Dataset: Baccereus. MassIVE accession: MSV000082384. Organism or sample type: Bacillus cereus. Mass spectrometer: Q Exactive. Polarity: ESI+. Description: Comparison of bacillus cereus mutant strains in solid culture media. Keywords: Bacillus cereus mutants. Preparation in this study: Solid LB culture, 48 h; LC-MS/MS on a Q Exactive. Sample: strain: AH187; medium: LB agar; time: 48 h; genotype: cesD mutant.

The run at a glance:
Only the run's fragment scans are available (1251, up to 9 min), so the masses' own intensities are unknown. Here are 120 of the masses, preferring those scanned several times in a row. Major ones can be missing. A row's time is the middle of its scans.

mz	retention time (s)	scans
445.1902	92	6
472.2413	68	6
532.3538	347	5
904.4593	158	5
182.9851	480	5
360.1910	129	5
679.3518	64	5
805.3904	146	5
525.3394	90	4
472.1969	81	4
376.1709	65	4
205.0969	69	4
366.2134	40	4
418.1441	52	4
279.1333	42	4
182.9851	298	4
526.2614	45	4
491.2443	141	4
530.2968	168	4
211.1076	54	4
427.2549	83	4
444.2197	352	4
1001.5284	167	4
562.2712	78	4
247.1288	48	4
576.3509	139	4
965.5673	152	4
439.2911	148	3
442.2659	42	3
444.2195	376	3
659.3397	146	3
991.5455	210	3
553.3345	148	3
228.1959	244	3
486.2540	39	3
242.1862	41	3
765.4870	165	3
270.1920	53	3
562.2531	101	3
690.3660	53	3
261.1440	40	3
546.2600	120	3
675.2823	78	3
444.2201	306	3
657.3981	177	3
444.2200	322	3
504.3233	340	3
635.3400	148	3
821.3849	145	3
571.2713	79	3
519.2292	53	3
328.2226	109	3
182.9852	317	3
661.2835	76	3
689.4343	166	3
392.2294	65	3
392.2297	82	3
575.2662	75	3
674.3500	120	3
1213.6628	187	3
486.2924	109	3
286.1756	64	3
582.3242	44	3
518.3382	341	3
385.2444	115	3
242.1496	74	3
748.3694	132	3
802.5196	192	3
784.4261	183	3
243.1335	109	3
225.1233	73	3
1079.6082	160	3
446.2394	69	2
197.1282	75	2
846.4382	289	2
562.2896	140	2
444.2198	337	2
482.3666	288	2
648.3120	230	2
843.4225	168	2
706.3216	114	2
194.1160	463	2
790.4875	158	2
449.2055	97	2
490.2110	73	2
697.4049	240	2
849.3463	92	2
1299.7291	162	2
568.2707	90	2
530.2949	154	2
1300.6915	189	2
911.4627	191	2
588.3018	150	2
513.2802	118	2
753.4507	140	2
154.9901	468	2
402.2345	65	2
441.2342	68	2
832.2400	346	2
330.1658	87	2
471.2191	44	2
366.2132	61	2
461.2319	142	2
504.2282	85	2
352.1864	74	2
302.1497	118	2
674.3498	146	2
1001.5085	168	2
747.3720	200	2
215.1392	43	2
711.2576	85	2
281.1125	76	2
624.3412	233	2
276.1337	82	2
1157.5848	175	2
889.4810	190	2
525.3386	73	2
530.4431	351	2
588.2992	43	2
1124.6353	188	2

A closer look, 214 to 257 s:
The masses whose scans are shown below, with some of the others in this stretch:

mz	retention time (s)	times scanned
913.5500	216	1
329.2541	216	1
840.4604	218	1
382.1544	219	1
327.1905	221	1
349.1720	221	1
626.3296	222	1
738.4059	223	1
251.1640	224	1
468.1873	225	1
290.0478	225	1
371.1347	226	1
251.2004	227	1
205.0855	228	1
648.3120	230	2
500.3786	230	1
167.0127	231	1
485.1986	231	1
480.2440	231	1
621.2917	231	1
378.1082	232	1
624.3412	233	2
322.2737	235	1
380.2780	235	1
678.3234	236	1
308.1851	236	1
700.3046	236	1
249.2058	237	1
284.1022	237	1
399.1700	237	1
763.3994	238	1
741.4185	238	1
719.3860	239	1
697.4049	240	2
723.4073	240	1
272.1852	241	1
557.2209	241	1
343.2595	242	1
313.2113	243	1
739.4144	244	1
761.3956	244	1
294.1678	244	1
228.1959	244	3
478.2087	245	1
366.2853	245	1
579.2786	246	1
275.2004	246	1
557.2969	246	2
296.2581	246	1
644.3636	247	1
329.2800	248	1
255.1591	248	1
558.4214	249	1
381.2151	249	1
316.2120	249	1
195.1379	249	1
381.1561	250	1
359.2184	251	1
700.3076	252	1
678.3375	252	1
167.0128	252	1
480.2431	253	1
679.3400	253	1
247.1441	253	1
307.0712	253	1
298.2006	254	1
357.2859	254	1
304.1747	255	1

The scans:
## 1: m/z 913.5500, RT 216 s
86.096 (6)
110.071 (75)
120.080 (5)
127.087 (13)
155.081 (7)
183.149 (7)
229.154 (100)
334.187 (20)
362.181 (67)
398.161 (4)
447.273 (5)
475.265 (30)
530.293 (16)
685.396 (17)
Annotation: Small ions: 110.071 C5H8N3+, 86.096 C5H12N+. No confident formula. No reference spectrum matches.

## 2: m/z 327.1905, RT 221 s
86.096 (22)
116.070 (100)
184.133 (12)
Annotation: Likely formula C16H26N2O5 ([M+H]+, ion C16H27N2O5+). Class: Carboxylic acids and derivatives.
Peak assignments:
- 86.096 C5H12N+
- 116.070 C5H10NO2+
- 184.133 C10H18NO2+

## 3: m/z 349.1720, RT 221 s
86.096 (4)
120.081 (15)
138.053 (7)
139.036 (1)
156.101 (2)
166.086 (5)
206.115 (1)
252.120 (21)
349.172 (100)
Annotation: Elutes with scan 2, and together they fit one molecule, C16H26N2O5, as [M+H]+ there and [M+Na]+ here. So this ion is probably C16H26N2NaO5+.
Peak assignments:
- 86.096 C5H12N+
- 120.081 C8H10N+
- 138.053 C5H9NNaO2+
- 139.036 C5H8NaO3+
- 156.101 C8H14NO2+
- 166.086 C9H12NO2+
- 206.115 C10H17NNaO2+
- 252.120 C11H19NNaO4+ (loss of C5H7NO)
- 349.172 C16H26N2NaO5+ (precursor)

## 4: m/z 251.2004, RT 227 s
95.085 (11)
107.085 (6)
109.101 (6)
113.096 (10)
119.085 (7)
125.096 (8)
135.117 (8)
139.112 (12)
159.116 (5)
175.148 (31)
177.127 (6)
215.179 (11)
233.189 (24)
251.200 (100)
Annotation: Likely formula C16H26O2 ([M+H]+, ion C16H27O2+).
Peak assignments:
- 95.085 C7H11+
- 107.085 C8H11+
- 109.101 C8H13+
- 113.096 C7H13O+
- 119.085 C9H11+
- 125.096 C8H13O+
- 135.117 C10H15+
- 139.112 C9H15O+
- 175.148 C13H19+ (loss of C3H8O2)
- 177.127 C12H17O+ (loss of C4H10O)
- 215.179 C16H23+ (loss of 2 H2O)
- 233.189 C16H25O+ (loss of H2O)
- 251.200 C16H27O2+ (precursor)

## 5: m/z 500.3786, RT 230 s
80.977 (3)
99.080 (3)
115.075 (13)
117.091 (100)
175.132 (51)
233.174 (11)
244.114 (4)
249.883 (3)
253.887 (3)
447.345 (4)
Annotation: [M+NH4]+ of C24H50O9, probably PPG (8), CC(O)COC(C)COC(C)COC(C)COC(C)COC(C)COC(C)COC(C)CO.
Possible structures for C24H50O9 [M+NH4]+ (probability):
- PPG (8), CC(O)COC(C)COC(C)COC(C)COC(C)COC(C)COC(C)COC(C)CO, p=0.76
- OCCCOCCCOCCCOCCCOCCCOCCCOCCCOCCCO, p=0.05
- CC(O)COC(C)COC(C)COC(C)COCC(C)OCC(C)OCC(C)OCC(C)O, p=0.04
- something else, p=0.15
Peak assignments:
- 115.075 C6H11O2+
- 117.091 C6H13O2+
- 175.132 C9H19O3+
- 233.174 C12H25O4+

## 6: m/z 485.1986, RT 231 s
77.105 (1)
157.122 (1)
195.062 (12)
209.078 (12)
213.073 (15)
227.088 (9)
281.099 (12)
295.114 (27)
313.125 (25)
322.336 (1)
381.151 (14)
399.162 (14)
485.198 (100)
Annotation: Likely formula C21H34O11 ([M+Na]+, ion C21H34NaO11+).
Possible structures for C21H34O11 [M+Na]+ (probability):
- COC(=O)CC(C)OC(=O)CC(C)OC(=O)CC(C)OC(=O)CC(C)OC(=O)CC(C)O (in silico), p=0.20
- something else, p=0.80
Peak assignments:
- 195.062 C8H12NaO4+
- 209.078 C9H14NaO4+
- 213.073 C8H14NaO5+
- 227.088 C9H16NaO5+
- 281.099 C12H18NaO6+
- 295.114 C13H20NaO6+
- 313.125 C13H22NaO7+
- 381.151 C17H26NaO8+
- 399.162 C17H28NaO9+ (loss of C4H6O2)
- 485.198 C21H34NaO11+ (precursor)

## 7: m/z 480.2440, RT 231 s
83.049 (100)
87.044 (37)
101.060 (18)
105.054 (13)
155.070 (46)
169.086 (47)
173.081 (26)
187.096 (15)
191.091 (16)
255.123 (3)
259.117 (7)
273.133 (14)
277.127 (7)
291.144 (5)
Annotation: Elutes with scan 6, and the two masses fit one molecule, C21H34O11, as [M+Na]+ there and [M+NH4]+ here. So this ion is probably C21H38NO11+.
Peak assignments:
- 83.049 C5H7O+
- 87.044 C4H7O2+
- 101.060 C5H9O2+
- 105.054 C4H9O3+
- 155.070 C8H11O3+
- 169.086 C9H13O3+
- 173.081 C8H13O4+
- 187.096 C9H15O4+
- 191.091 C8H15O5+
- 259.117 C12H19O6+
- 273.133 C13H21O6+
- 277.127 C12H21O7+
- 291.144 C13H23O7+

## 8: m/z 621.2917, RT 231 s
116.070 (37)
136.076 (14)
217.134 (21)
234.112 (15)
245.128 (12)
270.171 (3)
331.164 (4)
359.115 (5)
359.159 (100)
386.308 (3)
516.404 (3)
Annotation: Likely formula C33H40N4O8 ([M+H]+, ion C33H41N4O8+).
Peak assignments:
- 116.070 C5H10NO2+
- 136.076 C8H10NO+
- 217.134 C13H17N2O+
- 234.112 C13H16NO3+
- 245.128 C14H17N2O2+
- 331.164 C18H23N2O4+
- 359.159 C19H23N2O5+

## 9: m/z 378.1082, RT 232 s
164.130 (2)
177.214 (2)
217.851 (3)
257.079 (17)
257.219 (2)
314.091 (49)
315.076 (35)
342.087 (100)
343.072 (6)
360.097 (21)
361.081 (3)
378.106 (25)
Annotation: Tentative composition C20H16N3O5+.
Possible structures for C20H15N3O5 [M+H]+ (probability):
- O=C1NC(C(O)c2c[nH]c3ccc(O)cc23)c2c(O)ccc3[nH]cc(c23)C1=O (in silico), p=0.08
- Nc1cc2c(c(N)c1N)C(=O)OC21c2ccc(O)cc2Oc2cc(O)ccc21, p=0.05
- something else, p=0.87
Peak assignments:
- 314.091 C19H12N3O2+ (loss of CH2O2 + H2O)
- 315.076 C19H11N2O3+ (loss of CH5NO2)
- 342.087 C20H12N3O3+ (loss of 2 H2O)
- 343.072 C20H11N2O4+ (loss of H2O + NH3)
- 360.097 C20H14N3O4+ (loss of H2O)
- 378.106 C20H16N3O5+ (precursor)

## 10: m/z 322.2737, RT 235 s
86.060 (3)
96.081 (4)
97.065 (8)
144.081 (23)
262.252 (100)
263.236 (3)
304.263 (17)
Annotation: The ion is C20H36NO2+.
Peak assignments:
- 96.081 C6H10N+
- 97.065 C6H9O+
- 144.081 C10H10N+
- 262.252 C18H32N+ (loss of C2H4O2)
- 304.263 C20H34NO+ (loss of H2O)

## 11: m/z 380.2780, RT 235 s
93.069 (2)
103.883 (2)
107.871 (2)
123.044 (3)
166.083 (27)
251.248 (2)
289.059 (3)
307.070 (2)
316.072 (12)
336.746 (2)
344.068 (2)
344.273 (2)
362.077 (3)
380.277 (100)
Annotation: Likely formula C20H39NO4 ([M+Na]+, ion C20H39NNaO4+). This ion alone may not settle the call.
Peak assignments:
- 93.069 C7H9+
- 123.044 C7H7O2+
- 166.083 C7H13NNaO2+
- 380.277 C20H39NNaO4+ (precursor)

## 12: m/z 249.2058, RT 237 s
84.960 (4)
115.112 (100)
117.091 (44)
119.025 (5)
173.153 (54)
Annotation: Likely formula C13H28O4 ([M+H]+, ion C13H29O4+).
Peak assignments:
- 115.112 C7H15O+
- 117.091 C6H13O2+
- 173.153 C10H21O2+ (loss of C3H8O2)

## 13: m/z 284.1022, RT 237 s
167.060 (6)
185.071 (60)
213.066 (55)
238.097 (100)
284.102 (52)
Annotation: Likely formula C15H13N3O3 ([M+H]+, ion C15H14N3O3+).
Possible structures for C15H13N3O3 [M+H]+ (probability):
- 2-(9H-pyrido[3,4-b]indole-3-carbonylamino)propanoic acid, CC(NC(=O)c1cc2c(cn1)[nH]c1ccccc12)C(=O)O, p=0.29
- CC(NC(=O)c1nccc2c1[nH]c1ccccc12)C(=O)O (in silico), p=0.15
- something else, p=0.56
Peak assignments:
- 167.060 C11H7N2+
- 185.071 C11H9N2O+ (loss of C4H5NO2)
- 213.066 C12H9N2O2+ (loss of C3H5NO)
- 238.097 C14H12N3O+ (loss of CH2O2)
- 284.102 C15H14N3O3+ (precursor)

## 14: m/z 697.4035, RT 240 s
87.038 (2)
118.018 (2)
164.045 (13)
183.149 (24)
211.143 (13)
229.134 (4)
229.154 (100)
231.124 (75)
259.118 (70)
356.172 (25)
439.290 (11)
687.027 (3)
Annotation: Tentative composition C35H53N8O7+.
Peak assignments:
- 164.045 C7H6N3O2+
- 183.149 C10H19N2O+
- 211.143 C11H19N2O2+
- 229.154 C11H21N2O3+

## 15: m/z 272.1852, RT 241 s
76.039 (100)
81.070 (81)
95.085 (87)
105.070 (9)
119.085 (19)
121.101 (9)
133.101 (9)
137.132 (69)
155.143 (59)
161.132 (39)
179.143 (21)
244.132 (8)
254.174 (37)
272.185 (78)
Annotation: Tentatively the lipid FA 12:1;O amide of glycine (C14H25NO4, [M+H]+).
Peak assignments:
- 76.039 C2H6NO2+
- 81.070 C6H9+
- 95.085 C7H11+
- 105.070 C8H9+
- 119.085 C9H11+
- 121.101 C9H13+
- 133.101 C10H13+
- 137.132 C10H17+
- 155.143 C10H19O+
- 161.132 C12H17+
- 179.143 C12H19O+ (loss of C2H7NO3)
- 254.174 C14H24NO3+ (loss of H2O)
- 272.185 C14H26NO4+ (precursor)

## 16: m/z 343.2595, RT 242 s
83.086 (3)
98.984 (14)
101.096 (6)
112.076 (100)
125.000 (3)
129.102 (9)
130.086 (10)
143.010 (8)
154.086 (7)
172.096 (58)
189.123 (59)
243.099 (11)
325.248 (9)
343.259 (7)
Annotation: Likely formula C18H34N2O4 ([M+H]+, ion C18H35N2O4+).
Possible structures for C18H34N2O4 [M+H]+ (probability):
- CCCCCCCCCC(=O)NCCCCC(NC(C)=O)C(=O)O (in silico), p=0.12
- CCCCCCCCCC(=O)NC(CCCCNC(C)=O)C(=O)O (in silico), p=0.09
- something else, p=0.79
Peak assignments:
- 101.096 C6H13O+
- 112.076 C6H10NO+
- 129.102 C6H13N2O+
- 130.086 C6H12NO2+
- 154.086 C8H12NO2+
- 172.096 C8H14NO3+
- 189.123 C8H17N2O3+
- 325.248 C18H33N2O3+ (loss of H2O)
- 343.259 C18H35N2O4+ (precursor)

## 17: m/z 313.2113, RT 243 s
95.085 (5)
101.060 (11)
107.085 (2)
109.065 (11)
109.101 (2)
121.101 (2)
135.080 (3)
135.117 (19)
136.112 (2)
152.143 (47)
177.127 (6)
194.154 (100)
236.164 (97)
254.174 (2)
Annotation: The ion is C16H29N2O4+. This ion alone may not settle the call.
Peak assignments:
- 95.085 C7H11+
- 101.060 C5H9O2+
- 109.065 C7H9O+
- 135.117 C10H15+
- 152.143 C10H18N+
- 177.127 C12H17O+
- 194.154 C12H20NO+
- 236.164 C14H22NO2+ (loss of C2H7NO2)

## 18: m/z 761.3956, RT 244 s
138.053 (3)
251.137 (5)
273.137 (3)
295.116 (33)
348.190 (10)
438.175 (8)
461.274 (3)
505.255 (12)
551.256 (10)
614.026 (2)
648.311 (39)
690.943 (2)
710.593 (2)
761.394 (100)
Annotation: Likely formula C37H54N8O8 ([M+Na]+, ion C37H54N8NaO8+). This ion alone may not settle the call.
Peak assignments:
- 273.137 C17H18N2Na+
- 761.394 C37H54N8NaO8+ (precursor)

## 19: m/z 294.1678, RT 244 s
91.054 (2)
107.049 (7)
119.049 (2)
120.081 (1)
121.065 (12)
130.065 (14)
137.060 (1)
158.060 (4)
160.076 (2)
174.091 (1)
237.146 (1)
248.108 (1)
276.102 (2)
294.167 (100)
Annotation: Elutes with scan 15, and the two masses fit one molecule, C14H25NO4, as [M+H]+ there and [M+Na]+ here. Tentatively the lipid FA 12:1;O amide of glycine (C14H25NO4, [M+Na]+). This ion alone may not settle the call.
Peak assignments:
- 91.054 C7H7+
- 107.049 C7H7O+
- 119.049 C8H7O+
- 120.081 C8H10N+
- 121.065 C8H9O+
- 130.065 C9H8N+
- 137.060 C8H9O2+
- 160.076 C10H10NO+
- 174.091 C11H12NO+
- 237.146 C12H22NaO3+ (loss of C2H3NO)
- 294.167 C14H25NNaO4+ (precursor)

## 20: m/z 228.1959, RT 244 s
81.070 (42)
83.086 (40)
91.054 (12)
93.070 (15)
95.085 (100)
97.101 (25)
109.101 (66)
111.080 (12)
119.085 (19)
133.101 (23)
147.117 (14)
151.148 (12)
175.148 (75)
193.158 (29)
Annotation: The ion is C13H26NO2+. Class: Fatty Acyls.
Peak assignments:
- 81.070 C6H9+
- 83.086 C6H11+
- 91.054 C7H7+
- 93.070 C7H9+
- 95.085 C7H11+
- 97.101 C7H13+
- 109.101 C8H13+
- 111.080 C7H11O+
- 119.085 C9H11+
- 133.101 C10H13+
- 147.117 C11H15+
- 151.148 C11H19+ (loss of C2H7NO2)
- 175.148 C13H19+ (loss of 2 H2O + NH3)
- 193.158 C13H21O+ (loss of H2O + NH3)

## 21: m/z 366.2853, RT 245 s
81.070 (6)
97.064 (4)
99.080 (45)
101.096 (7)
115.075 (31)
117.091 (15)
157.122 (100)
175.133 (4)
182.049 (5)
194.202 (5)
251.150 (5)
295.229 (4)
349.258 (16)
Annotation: Likely formula C18H36O6 ([M+NH4]+, ion C18H40NO6+).
Possible structures for C18H36O6 [M+NH4]+ (probability):
- C=CCOCC(C)OCC(C)OCC(C)OCC(C)OCC(C)O, p=0.17
- CC1COC(C)COC(C)COC(C)COC(C)COC(C)CO1, p=0.11
- 1,5,9,13,17,21-hexaoxacyclotetracosane, C1COCCCOCCCOCCCOCCCOCCCOC1, p=0.07
- C=CCOC(C)COC(C)COC(C)COC(C)COC(C)CO, p=0.04
- something else, p=0.61
Peak assignments:
- 81.070 C6H9+
- 97.064 C6H9O+
- 99.080 C6H11O+
- 101.096 C6H13O+
- 115.075 C6H11O2+
- 117.091 C6H13O2+
- 157.122 C9H17O2+
- 175.133 C9H19O3+
- 251.150 C11H23O6+
- 349.258 C18H37O6+ (loss of NH3)

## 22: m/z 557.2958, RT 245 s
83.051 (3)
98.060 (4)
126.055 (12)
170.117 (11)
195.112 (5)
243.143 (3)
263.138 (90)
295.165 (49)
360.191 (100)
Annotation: Likely formula C29H40N4O7 ([M+H]+, ion C29H41N4O7+).
Peak assignments:
- 126.055 C6H8NO2+
- 170.117 C9H16NO2+
- 195.112 C10H15N2O2+
- 263.138 C14H19N2O3+
- 295.165 C15H23N2O4+
- 360.191 C19H26N3O4+

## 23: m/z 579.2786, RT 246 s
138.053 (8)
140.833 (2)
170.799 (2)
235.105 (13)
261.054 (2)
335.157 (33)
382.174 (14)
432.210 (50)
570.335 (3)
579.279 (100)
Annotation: Elutes with scan 22, and the two masses fit one molecule, C29H40N4O7, as [M+H]+ there and [M+Na]+ here. That would make the ion C29H40N4NaO7+.
Peak assignments:
- 138.053 C5H9NNaO2+
- 261.054 C17H9O3+
- 579.279 C29H40N4NaO7+ (precursor)

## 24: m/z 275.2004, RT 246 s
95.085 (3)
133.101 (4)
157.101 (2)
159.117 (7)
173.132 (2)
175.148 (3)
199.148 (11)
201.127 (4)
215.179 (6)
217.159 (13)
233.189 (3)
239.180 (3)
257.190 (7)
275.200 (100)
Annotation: The ion is C18H27O2+.
Peak assignments:
- 95.085 C7H11+
- 133.101 C10H13+
- 157.101 C12H13+
- 159.117 C12H15+
- 173.132 C13H17+
- 175.148 C13H19+
- 199.148 C15H19+ (loss of C3H8O2)
- 201.127 C14H17O+ (loss of C4H10O)
- 215.179 C16H23+ (loss of C2H4O2)
- 217.159 C15H21O+ (loss of C3H6O)
- 233.189 C16H25O+ (loss of C2H2O)
- 239.180 C18H23+ (loss of 2 H2O)
- 257.190 C18H25O+ (loss of H2O)
- 275.200 C18H27O2+ (precursor)

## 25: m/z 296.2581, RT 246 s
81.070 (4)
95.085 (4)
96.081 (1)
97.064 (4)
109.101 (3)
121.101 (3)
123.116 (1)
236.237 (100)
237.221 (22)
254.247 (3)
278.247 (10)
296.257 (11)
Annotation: The ion is C18H34NO2+.
Peak assignments:
- 81.070 C6H9+
- 95.085 C7H11+
- 236.237 C16H30N+ (loss of C2H4O2)
- 237.221 C16H29O+ (loss of C2H5NO)
- 278.247 C18H32NO+ (loss of H2O)
- 296.257 C18H34NO2+ (precursor)

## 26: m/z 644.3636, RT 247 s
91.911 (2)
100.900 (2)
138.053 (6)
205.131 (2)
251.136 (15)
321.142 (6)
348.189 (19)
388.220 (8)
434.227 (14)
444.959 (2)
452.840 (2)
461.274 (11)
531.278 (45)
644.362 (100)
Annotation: Likely formula C31H51N5O8 ([M+Na]+, ion C31H51N5NaO8+).
Peak assignments:
- 138.053 C5H9NNaO2+
- 205.131 C10H18N2NaO+
- 251.136 C11H20N2NaO3+
- 644.362 C31H51N5NaO8+ (precursor)

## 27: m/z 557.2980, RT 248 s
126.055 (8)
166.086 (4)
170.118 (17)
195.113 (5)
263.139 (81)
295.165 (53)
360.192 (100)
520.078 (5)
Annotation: Likely formula C29H40N4O7 ([M+H]+, ion C29H41N4O7+).
Peak assignments:
- 126.055 C6H8NO2+
- 166.086 C9H12NO2+
- 170.118 C9H16NO2+
- 195.113 C10H15N2O2+
- 263.139 C14H19N2O3+
- 295.165 C15H23N2O4+
- 360.192 C19H26N3O4+

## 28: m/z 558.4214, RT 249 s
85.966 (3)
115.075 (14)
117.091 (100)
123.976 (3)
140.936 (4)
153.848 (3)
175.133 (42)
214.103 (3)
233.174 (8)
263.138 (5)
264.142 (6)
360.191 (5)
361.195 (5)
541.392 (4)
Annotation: Tentatively PPG (9), CC(O)COC(C)COC(C)COC(C)COC(C)COC(C)COC(C)COC(C)COC(C)CO (C27H56O10, [M+NH4]+). Class: Organooxygen compounds.
Possible structures for C27H56O10 [M+NH4]+ (probability):
- PPG (9), CC(O)COC(C)COC(C)COC(C)COC(C)COC(C)COC(C)COC(C)COC(C)CO, p=0.65
- something else, p=0.35
Peak assignments:
- 115.075 C6H11O2+
- 117.091 C6H13O2+
- 175.133 C9H19O3+
- 233.174 C12H25O4+

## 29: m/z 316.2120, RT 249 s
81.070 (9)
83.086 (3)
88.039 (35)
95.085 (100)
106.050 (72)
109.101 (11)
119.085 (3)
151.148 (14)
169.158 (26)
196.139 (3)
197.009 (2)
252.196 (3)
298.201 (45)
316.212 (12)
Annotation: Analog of Ser-C11:0 (CCCCCCCCCCC(=O)NC(CO)C(=O)O); mass difference +42.0106, +C2H2O. (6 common, 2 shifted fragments) That gives C16H29NO5 ([M+H]+). The link is tentative.
Peak assignments:
- 81.070 C6H9+
- 88.039 C3H6NO2+
- 95.085 C7H11+
- 106.050 C3H8NO3+
- 109.101 C8H13+
- 169.158 C11H21O+
- 252.196 C15H26NO2+ (loss of CH2O2 + H2O)
- 298.201 C16H28NO4+ (loss of H2O)
- 316.212 C16H30NO5+ (precursor)

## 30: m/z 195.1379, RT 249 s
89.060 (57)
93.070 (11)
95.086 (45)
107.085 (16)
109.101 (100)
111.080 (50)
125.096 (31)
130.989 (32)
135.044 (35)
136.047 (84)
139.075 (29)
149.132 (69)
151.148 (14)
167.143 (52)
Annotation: The ion is C12H19O2+.
Peak assignments:
- 93.070 C7H9+
- 95.086 C7H11+
- 107.085 C8H11+ (loss of C4H8O2)
- 109.101 C8H13+ (loss of C4H6O2)
- 111.080 C7H11O+ (loss of C5H8O)
- 125.096 C8H13O+ (loss of C4H6O)
- 139.075 C8H11O2+ (loss of C4H8)
- 149.132 C11H17+ (loss of CH2O2)
- 151.148 C11H19+ (loss of CO2)
- 167.143 C11H19O+ (loss of CO)

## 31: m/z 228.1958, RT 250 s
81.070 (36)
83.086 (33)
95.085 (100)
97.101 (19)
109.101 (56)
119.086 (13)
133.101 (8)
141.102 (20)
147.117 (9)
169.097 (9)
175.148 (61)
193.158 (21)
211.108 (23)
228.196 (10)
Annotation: The ion is C13H26NO2+.
Peak assignments:
- 81.070 C6H9+
- 83.086 C6H11+
- 95.085 C7H11+
- 97.101 C7H13+
- 109.101 C8H13+
- 119.086 C9H11+
- 133.101 C10H13+
- 147.117 C11H15+
- 175.148 C13H19+ (loss of 2 H2O + NH3)
- 193.158 C13H21O+ (loss of H2O + NH3)
- 228.196 C13H26NO2+ (precursor)

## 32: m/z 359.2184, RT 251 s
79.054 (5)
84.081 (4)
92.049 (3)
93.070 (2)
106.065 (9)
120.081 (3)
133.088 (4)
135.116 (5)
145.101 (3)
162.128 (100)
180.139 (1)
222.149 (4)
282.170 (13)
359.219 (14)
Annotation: Small ions: 162.128 C11H16N+, 106.065 C7H8N+, 79.054 C6H7+. Tentative formulas, best first: C17H31N2O6+, score 0.36. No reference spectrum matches.

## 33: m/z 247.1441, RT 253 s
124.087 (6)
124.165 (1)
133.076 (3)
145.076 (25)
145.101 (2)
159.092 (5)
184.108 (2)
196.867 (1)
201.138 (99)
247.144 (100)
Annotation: The ion is C14H19N2O2+. Class: Carboxylic acids and derivatives.
Peak assignments:
- 145.076 C9H9N2+
- 159.092 C10H11N2+ (loss of C4H8O2)
- 201.138 C13H17N2+ (loss of CH2O2)
- 247.144 C14H19N2O2+ (precursor)

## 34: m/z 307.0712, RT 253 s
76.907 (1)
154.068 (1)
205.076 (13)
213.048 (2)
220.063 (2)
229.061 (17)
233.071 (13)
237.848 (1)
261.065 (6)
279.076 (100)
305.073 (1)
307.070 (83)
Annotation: Likely formula C17H10N2O4 ([M+H]+, ion C17H11N2O4+).
Possible structures for C17H10N2O4 [M+H]+ (probability):
- O=C(O)c1cc2c([nH]c3ccccc32)c(C(=O)c2ccco2)n1 (in silico), p=0.11
- 1-cyano-4-hydroxy-7-phenoxyisoquinoline-3-carboxylic acid, N#Cc1nc(C(=O)O)c(O)c2ccc(Oc3ccccc3)cc12, p=0.06
- O=C(O)c1cc(=O)c2ccc3c(ccc4c(=O)cc[nH]c43)c2[nH]1, p=0.05
- something else, p=0.78
Peak assignments:
- 205.076 C14H9N2+
- 233.071 C15H9N2O+ (loss of C2H2O3)
- 261.065 C16H9N2O2+ (loss of CH2O2)
- 279.076 C16H11N2O3+ (loss of CO)
- 307.070 C17H11N2O4+ (precursor)

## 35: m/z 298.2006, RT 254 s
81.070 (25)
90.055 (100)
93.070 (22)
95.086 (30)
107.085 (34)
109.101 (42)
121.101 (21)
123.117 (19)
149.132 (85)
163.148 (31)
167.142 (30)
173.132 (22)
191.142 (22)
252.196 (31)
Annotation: The ion is C16H28NO4+. Class: Carboxylic acids and derivatives.
Peak assignments:
- 81.070 C6H9+
- 90.055 C3H8NO2+
- 93.070 C7H9+
- 95.086 C7H11+
- 107.085 C8H11+
- 109.101 C8H13+
- 121.101 C9H13+
- 123.117 C9H15+
- 149.132 C11H17+
- 163.148 C12H19+
- 167.142 C11H19O+
- 173.132 C13H17+
- 191.142 C13H19O+
- 252.196 C15H26NO2+ (loss of CH2O2)

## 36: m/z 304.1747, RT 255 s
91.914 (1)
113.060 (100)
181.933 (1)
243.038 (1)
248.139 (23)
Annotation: The ion is C14H26NO6+.
Peak assignments:
- 113.060 C6H9O2+

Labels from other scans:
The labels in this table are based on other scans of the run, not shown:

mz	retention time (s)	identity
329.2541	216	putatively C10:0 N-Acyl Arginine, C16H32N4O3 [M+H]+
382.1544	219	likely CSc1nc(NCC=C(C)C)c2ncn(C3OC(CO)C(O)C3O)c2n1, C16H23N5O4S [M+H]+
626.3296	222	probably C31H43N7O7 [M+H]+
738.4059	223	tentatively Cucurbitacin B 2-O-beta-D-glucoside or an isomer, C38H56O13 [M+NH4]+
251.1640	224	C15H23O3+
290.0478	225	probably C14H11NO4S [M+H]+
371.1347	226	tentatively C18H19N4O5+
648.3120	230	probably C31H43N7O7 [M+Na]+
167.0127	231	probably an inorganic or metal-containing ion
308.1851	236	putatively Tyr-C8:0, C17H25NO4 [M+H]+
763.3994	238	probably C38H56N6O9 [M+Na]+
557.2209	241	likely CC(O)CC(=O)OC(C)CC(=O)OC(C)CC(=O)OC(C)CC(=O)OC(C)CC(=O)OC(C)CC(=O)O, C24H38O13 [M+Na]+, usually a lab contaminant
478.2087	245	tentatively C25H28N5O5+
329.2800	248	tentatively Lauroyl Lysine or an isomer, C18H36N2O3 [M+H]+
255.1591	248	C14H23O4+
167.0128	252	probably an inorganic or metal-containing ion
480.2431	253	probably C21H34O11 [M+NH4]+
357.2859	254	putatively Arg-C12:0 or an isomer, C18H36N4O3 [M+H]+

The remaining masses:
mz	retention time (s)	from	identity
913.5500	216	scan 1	unassigned
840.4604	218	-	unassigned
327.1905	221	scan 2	probably C16H26N2O5 [M+H]+
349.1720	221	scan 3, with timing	probably [M+Na]+ of the molecule that gives 327.1905 (C16H26N2O5)
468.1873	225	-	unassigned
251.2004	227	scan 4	probably C16H26O2 [M+H]+
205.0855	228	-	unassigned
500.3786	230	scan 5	likely PPG (8), C24H50O9 [M+NH4]+, usually a lab contaminant
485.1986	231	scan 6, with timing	probably [M+Na]+ of the molecule that gives 480.2440 (C21H34O11)
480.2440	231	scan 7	probably C21H34O11 [M+NH4]+
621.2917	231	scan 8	probably C33H40N4O8 [M+H]+
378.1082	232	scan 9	tentatively C20H16N3O5+
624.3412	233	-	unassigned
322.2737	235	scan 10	C20H36NO2+
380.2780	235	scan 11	probably C20H39NO4 [M+Na]+
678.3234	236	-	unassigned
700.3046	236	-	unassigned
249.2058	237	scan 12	probably C13H28O4 [M+H]+
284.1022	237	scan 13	probably C15H13N3O3 [M+H]+
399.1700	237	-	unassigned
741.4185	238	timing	probably [M+H]+ of the molecule that gives 763.3994 (C38H56N6O9)
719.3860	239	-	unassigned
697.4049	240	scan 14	tentatively C35H53N8O7+
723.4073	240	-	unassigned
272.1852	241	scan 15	tentatively FA 12:1;O amide of glycine, C14H25NO4 [M+H]+
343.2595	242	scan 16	probably C18H34N2O4 [M+H]+
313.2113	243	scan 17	probably C16H29N2O4+
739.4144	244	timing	probably [M+H]+ of the molecule that gives 761.3956 (C37H54N8O8)
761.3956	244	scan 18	probably C37H54N8O8 [M+Na]+
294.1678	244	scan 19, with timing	probably [M+Na]+ of the molecule that gives 272.1852 (tentatively FA 12:1;O amide of glycine)
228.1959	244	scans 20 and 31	C13H26NO2+
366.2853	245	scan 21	probably C18H36O6 [M+NH4]+
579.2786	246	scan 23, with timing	probably [M+Na]+ of the molecule that gives 557.2969 (C29H40N4O7)
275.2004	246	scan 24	C18H27O2+
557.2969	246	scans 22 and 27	probably C29H40N4O7 [M+H]+
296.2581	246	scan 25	C18H34NO2+
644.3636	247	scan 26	probably C31H51N5O8 [M+Na]+
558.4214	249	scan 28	tentatively PPG (9), C27H56O10 [M+NH4]+, usually a lab contaminant
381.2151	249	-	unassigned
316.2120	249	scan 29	probably C16H29NO5 [M+H]+
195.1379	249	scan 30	C12H19O2+
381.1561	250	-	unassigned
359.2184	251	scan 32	unassigned
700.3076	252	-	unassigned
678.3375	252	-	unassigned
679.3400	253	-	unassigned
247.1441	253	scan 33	C14H19N2O2+
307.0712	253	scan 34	probably C17H10N2O4 [M+H]+
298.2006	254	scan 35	C16H28NO4+
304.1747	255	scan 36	C14H26NO6+

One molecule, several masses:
- At 221 s, 2 masses probably come from one molecule, C16H26N2O5: 327.1905 [M+H]+ and 349.1720 [M+Na]+.
- At 231 s, 2 masses probably come from one molecule, C21H34O11: 480.2440 [M+NH4]+ and 485.1986 [M+Na]+.
- At 238 s, 2 masses probably come from one molecule, C38H56N6O9: 763.3994 [M+Na]+ and 741.4185 [M+H]+.
- At 241 s, 2 masses probably come from one molecule, tentatively FA 12:1;O amide of glycine (C14H25NO4): 272.1852 [M+H]+ and 294.1678 [M+Na]+.
- At 244 s, 2 masses probably come from one molecule, C37H54N8O8: 761.3956 [M+Na]+ and 739.4144 [M+H]+.
- At 246 s, 2 masses probably come from one molecule, C29H40N4O7: 557.2969 [M+H]+ and 579.2786 [M+Na]+.